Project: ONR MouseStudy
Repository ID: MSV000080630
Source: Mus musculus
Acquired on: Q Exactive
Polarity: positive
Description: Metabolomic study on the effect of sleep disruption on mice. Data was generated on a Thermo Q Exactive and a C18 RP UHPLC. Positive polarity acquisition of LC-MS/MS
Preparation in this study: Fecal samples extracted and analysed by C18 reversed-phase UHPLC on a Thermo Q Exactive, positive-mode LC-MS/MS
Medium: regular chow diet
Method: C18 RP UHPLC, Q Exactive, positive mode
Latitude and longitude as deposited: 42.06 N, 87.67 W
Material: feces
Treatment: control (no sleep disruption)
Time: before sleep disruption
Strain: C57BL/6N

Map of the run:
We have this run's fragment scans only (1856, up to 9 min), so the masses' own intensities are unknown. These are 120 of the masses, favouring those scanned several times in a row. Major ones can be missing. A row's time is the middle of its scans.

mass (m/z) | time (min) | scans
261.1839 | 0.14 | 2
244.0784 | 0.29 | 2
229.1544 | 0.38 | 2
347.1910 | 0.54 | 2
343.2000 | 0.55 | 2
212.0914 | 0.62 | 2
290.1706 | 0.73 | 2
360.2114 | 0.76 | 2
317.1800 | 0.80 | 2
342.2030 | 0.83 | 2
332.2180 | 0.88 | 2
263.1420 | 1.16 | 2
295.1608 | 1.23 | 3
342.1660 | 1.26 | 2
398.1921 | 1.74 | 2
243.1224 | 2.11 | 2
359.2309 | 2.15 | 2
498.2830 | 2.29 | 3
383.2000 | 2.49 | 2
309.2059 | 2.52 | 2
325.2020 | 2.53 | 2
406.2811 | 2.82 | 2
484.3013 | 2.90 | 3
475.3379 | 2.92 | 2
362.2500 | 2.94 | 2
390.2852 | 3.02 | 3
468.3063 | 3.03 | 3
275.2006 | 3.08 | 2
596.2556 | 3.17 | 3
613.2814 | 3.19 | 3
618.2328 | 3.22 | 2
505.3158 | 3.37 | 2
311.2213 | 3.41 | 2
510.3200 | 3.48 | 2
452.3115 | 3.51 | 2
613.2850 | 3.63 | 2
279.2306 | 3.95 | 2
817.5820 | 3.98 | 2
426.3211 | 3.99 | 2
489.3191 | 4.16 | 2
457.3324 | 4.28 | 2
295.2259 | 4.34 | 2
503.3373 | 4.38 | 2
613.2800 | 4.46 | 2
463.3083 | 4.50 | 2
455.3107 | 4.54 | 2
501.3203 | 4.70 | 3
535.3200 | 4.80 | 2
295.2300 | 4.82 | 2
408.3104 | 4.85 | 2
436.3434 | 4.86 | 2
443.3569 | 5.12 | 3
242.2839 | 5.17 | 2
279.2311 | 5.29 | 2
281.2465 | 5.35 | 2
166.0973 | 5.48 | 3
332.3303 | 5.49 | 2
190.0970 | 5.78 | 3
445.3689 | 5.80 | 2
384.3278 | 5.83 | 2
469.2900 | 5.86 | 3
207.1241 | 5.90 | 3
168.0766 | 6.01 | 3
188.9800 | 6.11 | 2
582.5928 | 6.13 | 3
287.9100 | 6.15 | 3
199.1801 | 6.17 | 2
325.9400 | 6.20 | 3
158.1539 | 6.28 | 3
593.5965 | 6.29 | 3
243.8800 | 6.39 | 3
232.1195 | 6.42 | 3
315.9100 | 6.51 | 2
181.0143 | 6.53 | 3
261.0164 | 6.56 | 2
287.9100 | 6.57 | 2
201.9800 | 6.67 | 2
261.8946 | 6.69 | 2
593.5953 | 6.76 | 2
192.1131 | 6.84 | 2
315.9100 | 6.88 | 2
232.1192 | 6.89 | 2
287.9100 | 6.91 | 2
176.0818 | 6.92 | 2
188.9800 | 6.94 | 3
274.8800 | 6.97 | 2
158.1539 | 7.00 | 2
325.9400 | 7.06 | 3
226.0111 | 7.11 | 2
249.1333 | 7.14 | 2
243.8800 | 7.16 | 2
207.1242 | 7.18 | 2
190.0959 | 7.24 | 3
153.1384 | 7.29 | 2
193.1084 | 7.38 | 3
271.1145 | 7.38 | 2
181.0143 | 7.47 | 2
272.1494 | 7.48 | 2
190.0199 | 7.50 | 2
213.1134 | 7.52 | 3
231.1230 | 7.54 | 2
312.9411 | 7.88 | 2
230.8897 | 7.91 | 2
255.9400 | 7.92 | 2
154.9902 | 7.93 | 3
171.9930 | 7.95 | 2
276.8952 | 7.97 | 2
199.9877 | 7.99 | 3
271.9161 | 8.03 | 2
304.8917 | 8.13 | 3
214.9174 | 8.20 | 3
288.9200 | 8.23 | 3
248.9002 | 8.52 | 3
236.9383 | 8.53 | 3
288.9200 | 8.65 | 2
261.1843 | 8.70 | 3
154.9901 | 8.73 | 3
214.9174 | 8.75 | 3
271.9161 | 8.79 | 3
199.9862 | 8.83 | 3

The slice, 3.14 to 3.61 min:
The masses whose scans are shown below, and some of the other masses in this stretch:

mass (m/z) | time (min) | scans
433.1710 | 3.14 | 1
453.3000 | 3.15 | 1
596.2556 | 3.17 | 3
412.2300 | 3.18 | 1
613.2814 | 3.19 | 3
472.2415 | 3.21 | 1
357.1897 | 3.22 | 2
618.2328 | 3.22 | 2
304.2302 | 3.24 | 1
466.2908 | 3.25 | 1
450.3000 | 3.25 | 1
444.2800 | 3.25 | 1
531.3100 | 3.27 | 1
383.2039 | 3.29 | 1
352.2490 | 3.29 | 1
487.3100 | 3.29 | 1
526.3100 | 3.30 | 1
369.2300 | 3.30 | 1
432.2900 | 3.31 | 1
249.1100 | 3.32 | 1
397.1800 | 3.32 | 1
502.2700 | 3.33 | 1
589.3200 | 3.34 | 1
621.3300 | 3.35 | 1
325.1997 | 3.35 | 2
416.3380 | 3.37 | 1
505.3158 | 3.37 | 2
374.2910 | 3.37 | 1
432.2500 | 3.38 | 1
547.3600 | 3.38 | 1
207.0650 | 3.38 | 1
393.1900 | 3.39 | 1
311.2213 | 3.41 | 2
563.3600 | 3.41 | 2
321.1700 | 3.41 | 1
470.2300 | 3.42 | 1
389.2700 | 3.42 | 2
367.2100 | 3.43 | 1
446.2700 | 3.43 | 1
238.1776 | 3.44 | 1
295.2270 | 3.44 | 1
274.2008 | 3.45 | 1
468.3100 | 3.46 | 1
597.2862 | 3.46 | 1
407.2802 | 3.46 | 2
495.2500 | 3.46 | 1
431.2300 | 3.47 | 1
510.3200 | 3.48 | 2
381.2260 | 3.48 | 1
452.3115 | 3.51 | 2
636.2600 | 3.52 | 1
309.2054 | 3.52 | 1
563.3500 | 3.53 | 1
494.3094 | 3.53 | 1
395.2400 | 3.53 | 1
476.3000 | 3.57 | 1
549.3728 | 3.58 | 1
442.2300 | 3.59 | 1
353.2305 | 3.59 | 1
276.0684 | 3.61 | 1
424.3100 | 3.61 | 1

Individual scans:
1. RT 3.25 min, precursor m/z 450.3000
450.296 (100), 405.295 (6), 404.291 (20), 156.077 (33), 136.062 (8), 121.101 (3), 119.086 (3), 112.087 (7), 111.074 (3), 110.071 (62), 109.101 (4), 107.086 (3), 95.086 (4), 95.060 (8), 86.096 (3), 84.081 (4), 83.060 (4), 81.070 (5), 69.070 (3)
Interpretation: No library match. No confident formula. Fragments with one fitting formula: 109.101 C8H13+, 95.086 C7H11+, 95.060 C5H7N2+, 84.081 C5H10N+, 81.070 C6H9+.

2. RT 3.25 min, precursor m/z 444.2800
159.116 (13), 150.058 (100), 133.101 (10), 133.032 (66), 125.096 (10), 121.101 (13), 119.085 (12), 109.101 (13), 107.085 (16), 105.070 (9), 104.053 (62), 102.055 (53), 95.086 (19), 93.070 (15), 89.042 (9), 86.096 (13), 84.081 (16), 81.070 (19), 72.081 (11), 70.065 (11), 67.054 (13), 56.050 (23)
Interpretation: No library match. Tentative formulas, best first: C23H42NO5S+ 0.12. Fragments with one fitting formula: 102.055 C4H8NO2+, 95.086 C7H11+, 84.081 C5H10N+, 81.070 C6H9+, 56.050 C3H6N+.

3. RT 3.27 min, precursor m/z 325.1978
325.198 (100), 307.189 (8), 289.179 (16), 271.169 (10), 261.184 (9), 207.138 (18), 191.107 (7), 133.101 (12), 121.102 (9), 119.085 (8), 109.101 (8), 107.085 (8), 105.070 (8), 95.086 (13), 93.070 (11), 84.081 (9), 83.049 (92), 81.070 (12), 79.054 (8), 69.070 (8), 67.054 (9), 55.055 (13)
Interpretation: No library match. Tentative formulas, best first: C16H30NaO5+ 0.09. Fragments with one fitting formula: 133.101 C10H13+, 95.086 C7H11+, 93.070 C7H9+, 81.070 C6H9+, 55.055 C4H7+.

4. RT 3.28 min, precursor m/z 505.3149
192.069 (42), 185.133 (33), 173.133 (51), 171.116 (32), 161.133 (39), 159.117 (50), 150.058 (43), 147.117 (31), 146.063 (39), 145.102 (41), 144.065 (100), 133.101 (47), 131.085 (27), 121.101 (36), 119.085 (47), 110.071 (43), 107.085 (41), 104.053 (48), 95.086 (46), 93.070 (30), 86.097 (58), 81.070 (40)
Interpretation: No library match. No confident formula. Fragments with one fitting formula: 173.133 C13H17+, 159.117 C12H15+, 144.065 C6H10NO3+, 119.085 C9H11+, 86.097 C5H12N+.

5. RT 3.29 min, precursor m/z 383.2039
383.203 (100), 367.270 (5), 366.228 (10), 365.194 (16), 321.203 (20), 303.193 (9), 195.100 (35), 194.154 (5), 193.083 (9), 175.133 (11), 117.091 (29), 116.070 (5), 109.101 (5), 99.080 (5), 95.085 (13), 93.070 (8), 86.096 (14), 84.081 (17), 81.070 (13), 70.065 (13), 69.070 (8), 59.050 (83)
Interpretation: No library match. No confident formula. Losses from the precursor: H2O to 365.194. Fragments with one fitting formula: 95.085 C7H11+, 86.096 C5H12N+, 84.081 C5H10N+, 70.065 C4H8N+, 59.050 C3H7O+.

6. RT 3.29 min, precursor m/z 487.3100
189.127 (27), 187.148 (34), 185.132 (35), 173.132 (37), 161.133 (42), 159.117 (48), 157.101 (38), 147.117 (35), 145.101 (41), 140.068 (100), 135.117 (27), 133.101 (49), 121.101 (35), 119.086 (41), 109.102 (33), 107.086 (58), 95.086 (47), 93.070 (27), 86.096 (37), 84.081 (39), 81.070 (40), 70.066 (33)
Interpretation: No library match. No confident formula. Fragments with one fitting formula: 161.133 C12H17+, 159.117 C12H15+, 133.101 C10H13+, 107.086 C8H11+, 95.086 C7H11+.

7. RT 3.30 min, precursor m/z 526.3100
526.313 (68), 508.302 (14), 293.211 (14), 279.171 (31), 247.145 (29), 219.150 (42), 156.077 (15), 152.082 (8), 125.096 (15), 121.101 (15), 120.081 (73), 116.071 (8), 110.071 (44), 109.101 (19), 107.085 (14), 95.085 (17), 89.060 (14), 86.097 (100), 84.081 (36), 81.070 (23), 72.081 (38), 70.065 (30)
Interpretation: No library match. Tentative formulas, best first: C26H44N3O8+ 0.20. Losses from the precursor: H2O to 508.302. Fragments with one fitting formula: 120.081 C8H10N+, 86.097 C5H12N+, 84.081 C5H10N+, 72.081 C4H10N+, 70.065 C4H8N+.

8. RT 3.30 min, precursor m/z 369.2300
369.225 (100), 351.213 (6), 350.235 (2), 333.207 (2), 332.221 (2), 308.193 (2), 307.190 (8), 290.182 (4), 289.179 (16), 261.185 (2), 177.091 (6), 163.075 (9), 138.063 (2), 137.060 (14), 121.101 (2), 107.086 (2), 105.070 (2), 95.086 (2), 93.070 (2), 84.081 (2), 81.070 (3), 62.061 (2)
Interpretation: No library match. No confident formula. Fragments with one fitting formula: 107.086 C8H11+, 95.086 C7H11+, 84.081 C5H10N+, 81.070 C6H9+, 62.061 C2H8NO+.

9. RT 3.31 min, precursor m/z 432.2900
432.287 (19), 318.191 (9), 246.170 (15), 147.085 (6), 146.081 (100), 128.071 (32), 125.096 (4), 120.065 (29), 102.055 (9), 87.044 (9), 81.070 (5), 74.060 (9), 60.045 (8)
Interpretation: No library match. No confident formula. Fragments with one fitting formula: 146.081 C6H12NO3+, 120.065 C4H10NO3+, 102.055 C4H8NO2+, 87.044 C4H7O2+, 74.060 C3H8NO+.

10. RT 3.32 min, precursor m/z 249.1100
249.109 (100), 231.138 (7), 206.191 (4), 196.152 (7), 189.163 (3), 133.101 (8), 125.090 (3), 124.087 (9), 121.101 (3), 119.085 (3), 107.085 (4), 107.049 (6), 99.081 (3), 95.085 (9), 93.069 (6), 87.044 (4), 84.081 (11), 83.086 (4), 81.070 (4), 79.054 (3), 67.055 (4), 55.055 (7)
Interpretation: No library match. No confident formula. Fragments with one fitting formula: 133.101 C10H13+, 95.085 C7H11+, 93.069 C7H9+, 84.081 C5H10N+, 55.055 C4H7+.

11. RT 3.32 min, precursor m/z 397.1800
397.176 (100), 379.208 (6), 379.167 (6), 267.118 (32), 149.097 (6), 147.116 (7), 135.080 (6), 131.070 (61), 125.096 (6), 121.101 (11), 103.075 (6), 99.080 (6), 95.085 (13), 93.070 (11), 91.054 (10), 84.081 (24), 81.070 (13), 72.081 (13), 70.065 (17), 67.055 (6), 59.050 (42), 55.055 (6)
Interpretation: Likely formula C19H28N2O5S ([M+H]+, ion C19H29N2O5S+). This scan alone may not settle the call. (p = 0.89).
Ranked candidates for C19H28N2O5S [M+H]+: CC(C)(CO)C(O)C(=O)NCCC(=O)NCCSC(=O)Cc1ccccc1 (in silico), p=17%; something else, p=83%

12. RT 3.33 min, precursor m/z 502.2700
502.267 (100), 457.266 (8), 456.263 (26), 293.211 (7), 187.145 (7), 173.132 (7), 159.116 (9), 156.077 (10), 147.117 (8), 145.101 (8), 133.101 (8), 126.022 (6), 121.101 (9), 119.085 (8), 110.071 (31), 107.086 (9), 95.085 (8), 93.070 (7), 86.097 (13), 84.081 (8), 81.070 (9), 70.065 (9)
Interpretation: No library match. Tentative formulas, best first: C30H36N3O4+ 0.27. Losses from the precursor: CH2O2 to 456.263. Fragments with one fitting formula: 159.116 C12H15+, 107.086 C8H11+, 86.097 C5H12N+, 81.070 C6H9+, 70.065 C4H8N+.

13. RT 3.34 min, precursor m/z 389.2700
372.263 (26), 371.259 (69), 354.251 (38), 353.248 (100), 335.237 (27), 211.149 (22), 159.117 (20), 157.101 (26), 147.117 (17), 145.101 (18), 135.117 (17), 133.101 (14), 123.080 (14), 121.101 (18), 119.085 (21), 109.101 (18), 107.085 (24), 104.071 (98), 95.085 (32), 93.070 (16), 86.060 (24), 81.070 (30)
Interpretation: Best ion formula, uncertain: C24H37O4+. (p = 0.76) Class: Steroids and steroid derivatives.

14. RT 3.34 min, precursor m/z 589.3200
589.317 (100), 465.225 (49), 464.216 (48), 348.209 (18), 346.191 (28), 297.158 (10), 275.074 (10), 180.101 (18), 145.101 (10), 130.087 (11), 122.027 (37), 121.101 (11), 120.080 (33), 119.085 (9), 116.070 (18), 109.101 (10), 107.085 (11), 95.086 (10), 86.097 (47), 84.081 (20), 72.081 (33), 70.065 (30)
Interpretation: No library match. No confident formula. Fragments with one fitting formula: 120.080 C8H10N+, 86.097 C5H12N+, 84.081 C5H10N+, 72.081 C4H10N+, 70.065 C4H8N+.

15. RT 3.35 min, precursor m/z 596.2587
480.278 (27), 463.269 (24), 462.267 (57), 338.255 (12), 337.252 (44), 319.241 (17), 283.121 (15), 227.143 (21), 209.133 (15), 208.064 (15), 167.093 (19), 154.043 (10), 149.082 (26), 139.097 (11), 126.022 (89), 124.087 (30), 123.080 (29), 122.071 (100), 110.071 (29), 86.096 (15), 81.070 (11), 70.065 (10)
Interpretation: The ion is C26H46NO10S2+. (p = 0.96) Class: Steroids and steroid derivatives.

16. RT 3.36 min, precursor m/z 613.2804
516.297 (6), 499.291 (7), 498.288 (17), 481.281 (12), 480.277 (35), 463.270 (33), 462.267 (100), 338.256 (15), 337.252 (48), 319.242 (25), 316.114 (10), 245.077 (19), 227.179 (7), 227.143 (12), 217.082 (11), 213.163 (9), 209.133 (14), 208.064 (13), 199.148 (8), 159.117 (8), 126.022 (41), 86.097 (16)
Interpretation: [M+NH4]+ of C26H45NO10S2; a weak lead is 3-Sulfocholyltaurine, CC(CCC(=O)NCCS(=O)(=O)O)C1CCC2C3C(O)CC4CC(OS(=O)(=O)O)CCC4(C)C3CC(O)C12C or something close to it. (p = 0.52). Class: Steroids and steroid derivatives.
Ranked candidates for C26H45NO10S2 [M+NH4]+: 3-Sulfocholyltaurine, CC(CCC(=O)NCCS(=O)(=O)O)C1CCC2C3C(O)CC4CC(OS(=O)(=O)O)CCC4(C)C3CC(O)C12C, p=28%; CC(CCC(=O)NCCS(=O)(=O)O)C1CCC2C3C(OS(=O)(=O)O)CC4CC(O)CCC4(C)C3CC(O)C12C, p=14%; CC(CCC(=O)NCCS(=O)(=O)O)C1CCC2C3C(O)CC4CC(O)CCC4(C)C3CC(OS(=O)(=O)O)C12C (in silico), p=3%; something else, p=55%

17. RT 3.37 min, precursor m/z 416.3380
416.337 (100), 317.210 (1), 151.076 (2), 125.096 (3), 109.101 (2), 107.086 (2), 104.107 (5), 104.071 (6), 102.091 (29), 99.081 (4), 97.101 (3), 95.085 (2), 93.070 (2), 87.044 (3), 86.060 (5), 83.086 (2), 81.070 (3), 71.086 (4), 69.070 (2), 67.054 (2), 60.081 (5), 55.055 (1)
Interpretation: Best ion formula, uncertain: C23H46NO5+. This scan alone may not settle the call. (p = 0.81)

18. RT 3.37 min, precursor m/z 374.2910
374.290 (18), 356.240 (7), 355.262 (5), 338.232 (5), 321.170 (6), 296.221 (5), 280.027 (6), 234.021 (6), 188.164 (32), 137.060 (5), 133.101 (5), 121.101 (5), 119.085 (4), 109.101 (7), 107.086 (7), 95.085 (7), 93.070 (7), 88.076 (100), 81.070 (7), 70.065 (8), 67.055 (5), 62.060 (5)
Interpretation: Best ion formula, uncertain: C20H40NO5+. This scan alone may not settle the call. (p = 0.73)

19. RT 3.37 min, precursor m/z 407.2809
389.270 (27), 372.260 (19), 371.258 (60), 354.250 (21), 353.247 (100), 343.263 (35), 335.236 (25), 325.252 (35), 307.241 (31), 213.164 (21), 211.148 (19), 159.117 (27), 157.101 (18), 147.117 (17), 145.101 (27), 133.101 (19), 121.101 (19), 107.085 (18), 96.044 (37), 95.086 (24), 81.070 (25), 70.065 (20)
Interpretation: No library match. No confident formula. Losses from the precursor: H2O to 389.270, 2 H2O to 371.258, 3 H2O to 353.247, CH2O2 + H2O to 343.263. Fragments with one fitting formula: 159.117 C12H15+, 145.101 C11H13+, 95.086 C7H11+, 81.070 C6H9+, 70.065 C4H8N+.

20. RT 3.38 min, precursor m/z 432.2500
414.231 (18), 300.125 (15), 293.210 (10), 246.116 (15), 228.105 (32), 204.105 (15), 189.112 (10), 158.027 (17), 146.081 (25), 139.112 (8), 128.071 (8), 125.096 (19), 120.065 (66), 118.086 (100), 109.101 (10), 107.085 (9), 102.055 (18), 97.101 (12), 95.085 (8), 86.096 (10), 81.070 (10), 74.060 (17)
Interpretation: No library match. Tentative formulas, best first: C21H39NO6P+ 0.12. Fragments with one fitting formula: 146.081 C6H12NO3+, 120.065 C4H10NO3+, 118.086 C5H12NO2+, 102.055 C4H8NO2+, 74.060 C3H8NO+.

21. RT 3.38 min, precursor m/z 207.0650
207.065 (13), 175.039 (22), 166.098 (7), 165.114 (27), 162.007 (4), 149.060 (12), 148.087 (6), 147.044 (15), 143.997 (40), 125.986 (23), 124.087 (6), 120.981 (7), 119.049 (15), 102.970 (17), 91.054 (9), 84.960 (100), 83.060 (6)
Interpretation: Probably not a sample metabolite as such: calcium adduct ion, CaC5H15N2O4+. (p = 0.87)

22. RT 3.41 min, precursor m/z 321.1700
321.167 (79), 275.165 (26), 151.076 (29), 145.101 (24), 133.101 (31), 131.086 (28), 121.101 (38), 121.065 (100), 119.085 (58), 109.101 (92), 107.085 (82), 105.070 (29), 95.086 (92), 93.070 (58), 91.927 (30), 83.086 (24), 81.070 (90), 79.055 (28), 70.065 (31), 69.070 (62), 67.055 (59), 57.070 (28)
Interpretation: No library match. No confident formula. Losses from the precursor: CH2O2 to 275.165. Fragments with one fitting formula: 109.101 C8H13+, 107.085 C8H11+, 95.086 C7H11+, 81.070 C6H9+, 69.070 C5H9+.

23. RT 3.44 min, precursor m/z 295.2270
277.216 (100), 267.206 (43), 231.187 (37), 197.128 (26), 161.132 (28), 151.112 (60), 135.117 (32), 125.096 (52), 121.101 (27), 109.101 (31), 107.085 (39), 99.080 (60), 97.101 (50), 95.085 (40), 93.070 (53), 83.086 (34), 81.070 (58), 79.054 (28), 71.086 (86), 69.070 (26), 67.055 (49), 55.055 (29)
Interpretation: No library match. No confident formula. Losses from the precursor: H2O to 277.216. Fragments with one fitting formula: 97.101 C7H13+, 93.070 C7H9+, 81.070 C6H9+, 71.086 C5H11+, 67.055 C5H7+.

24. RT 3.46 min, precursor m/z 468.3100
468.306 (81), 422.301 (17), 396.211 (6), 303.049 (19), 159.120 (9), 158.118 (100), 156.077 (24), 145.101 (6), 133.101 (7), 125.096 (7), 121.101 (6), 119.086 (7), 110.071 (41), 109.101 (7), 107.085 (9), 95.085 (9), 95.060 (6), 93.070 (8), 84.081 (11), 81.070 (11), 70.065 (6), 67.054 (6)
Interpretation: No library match. No confident formula. Fragments with one fitting formula: 107.085 C8H11+, 95.085 C7H11+, 93.070 C7H9+, 84.081 C5H10N+, 81.070 C6H9+.

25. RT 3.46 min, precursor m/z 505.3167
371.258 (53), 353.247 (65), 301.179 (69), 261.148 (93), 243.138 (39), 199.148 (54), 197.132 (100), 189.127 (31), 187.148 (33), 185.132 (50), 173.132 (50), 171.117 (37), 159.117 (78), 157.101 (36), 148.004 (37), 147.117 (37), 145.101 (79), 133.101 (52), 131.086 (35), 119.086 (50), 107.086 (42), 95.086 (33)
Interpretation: Likely formula C29H44O7 ([M+H]+, ion C29H45O7+). (p = 0.71).
Ranked candidates for C29H44O7 [M+H]+: COC(=O)CCC(C)C1CCC2C3C(OC(C)=O)CC4CC(OC(C)=O)CCC4(C)C3CC(=O)C12C, p=5%; COC(=O)CCC(C)C1CCC2C3C(OC(C)=O)CC4C(OC(C)=O)C(=O)CCC4(C)C3CCC12C, p=4%; COC(=O)CCC(C)C1CCC2C3CCC4CC(OC(C)=O)CCC4(C)C3C(=O)C(OC(C)=O)C12C, p=4%; something else, p=87%

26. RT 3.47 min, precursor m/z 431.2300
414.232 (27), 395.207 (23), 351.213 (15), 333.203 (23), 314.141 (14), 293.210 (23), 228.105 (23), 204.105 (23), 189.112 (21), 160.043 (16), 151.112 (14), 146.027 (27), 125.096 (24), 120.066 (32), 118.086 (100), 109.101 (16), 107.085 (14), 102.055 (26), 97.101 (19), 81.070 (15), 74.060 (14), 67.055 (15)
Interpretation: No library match. No confident formula. Fragments with one fitting formula: 120.066 C4H10NO3+, 118.086 C5H12NO2+, 109.101 C8H13+, 102.055 C4H8NO2+, 97.101 C7H13+.

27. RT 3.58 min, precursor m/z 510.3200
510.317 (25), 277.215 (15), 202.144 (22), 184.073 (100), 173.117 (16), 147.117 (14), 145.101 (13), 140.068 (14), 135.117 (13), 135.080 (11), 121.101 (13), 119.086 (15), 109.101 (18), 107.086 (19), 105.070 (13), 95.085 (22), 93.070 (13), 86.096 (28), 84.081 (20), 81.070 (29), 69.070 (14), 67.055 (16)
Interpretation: Tentatively the lipid LPC 16:1;O (C24H48NO8P, [M+H]+). This scan alone may not settle the call. (p = 0.78)

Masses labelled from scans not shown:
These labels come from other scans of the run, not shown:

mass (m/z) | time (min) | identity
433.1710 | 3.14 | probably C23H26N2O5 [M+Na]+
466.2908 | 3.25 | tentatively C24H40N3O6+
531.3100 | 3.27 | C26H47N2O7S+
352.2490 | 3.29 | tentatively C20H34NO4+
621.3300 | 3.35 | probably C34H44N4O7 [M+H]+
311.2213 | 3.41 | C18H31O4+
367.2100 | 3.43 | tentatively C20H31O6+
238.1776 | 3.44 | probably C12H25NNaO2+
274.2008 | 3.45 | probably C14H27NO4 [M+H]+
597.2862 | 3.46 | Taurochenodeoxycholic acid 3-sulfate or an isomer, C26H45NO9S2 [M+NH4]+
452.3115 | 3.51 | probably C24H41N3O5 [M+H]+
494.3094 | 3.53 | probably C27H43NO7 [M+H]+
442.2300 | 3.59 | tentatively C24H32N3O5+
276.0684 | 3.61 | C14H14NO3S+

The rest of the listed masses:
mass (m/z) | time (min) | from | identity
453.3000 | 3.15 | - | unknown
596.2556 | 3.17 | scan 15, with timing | probably [M+H]+ of the molecule that gives 613.2814 (tentatively 3-Sulfocholyltaurine or an isomer)
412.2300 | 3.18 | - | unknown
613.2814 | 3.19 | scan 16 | tentatively 3-Sulfocholyltaurine or an isomer, C26H45NO10S2 [M+NH4]+
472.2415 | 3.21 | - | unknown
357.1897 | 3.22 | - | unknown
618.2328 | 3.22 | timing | probably [M+Na]+ of the molecule that gives 613.2814 (tentatively 3-Sulfocholyltaurine or an isomer)
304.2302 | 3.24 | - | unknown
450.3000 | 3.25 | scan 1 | unknown
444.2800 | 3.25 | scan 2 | unknown
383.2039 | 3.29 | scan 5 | unknown
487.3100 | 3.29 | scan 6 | unknown
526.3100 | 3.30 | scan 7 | unknown
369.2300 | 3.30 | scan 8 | unknown
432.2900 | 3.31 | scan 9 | unknown
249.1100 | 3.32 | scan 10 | unknown
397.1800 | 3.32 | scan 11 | probably C19H28N2O5S [M+H]+
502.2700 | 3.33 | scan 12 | unknown
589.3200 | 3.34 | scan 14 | unknown
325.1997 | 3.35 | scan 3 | unknown
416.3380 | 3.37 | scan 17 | tentatively C23H46NO5+
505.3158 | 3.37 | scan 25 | probably C29H44O7 [M+H]+
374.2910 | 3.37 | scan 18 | tentatively C20H40NO5+
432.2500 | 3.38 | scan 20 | unknown
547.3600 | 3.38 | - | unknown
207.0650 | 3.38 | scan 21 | probably a calcium adduct ion
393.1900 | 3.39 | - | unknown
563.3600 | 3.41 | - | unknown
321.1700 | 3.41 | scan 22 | unknown
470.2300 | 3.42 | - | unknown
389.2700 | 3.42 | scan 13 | tentatively C24H37O4+
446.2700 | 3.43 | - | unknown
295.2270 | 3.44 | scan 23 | unknown
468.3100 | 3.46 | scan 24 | unknown
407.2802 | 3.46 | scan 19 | unknown
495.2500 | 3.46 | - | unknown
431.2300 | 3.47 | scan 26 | unknown
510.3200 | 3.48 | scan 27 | tentatively LPC 16:1;O, C24H48NO8P [M+H]+
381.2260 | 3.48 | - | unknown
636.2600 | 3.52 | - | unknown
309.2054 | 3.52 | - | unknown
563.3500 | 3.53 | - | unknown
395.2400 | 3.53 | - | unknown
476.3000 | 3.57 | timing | probably [M+H-H2O]+ of the molecule that gives 494.3094 (C27H43NO7)
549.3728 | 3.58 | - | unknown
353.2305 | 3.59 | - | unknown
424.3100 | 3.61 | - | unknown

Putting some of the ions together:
- At 3.19 min, 3 masses probably come from one molecule, tentatively 3-Sulfocholyltaurine or an isomer (C26H45NO10S2): 613.2814 [M+NH4]+, 596.2556 [M+H]+ and 618.2328 [M+Na]+.
- At 3.53 min, 2 masses probably come from one molecule, C27H43NO7: 494.3094 [M+H]+ and 476.3000 [M+H-H2O]+.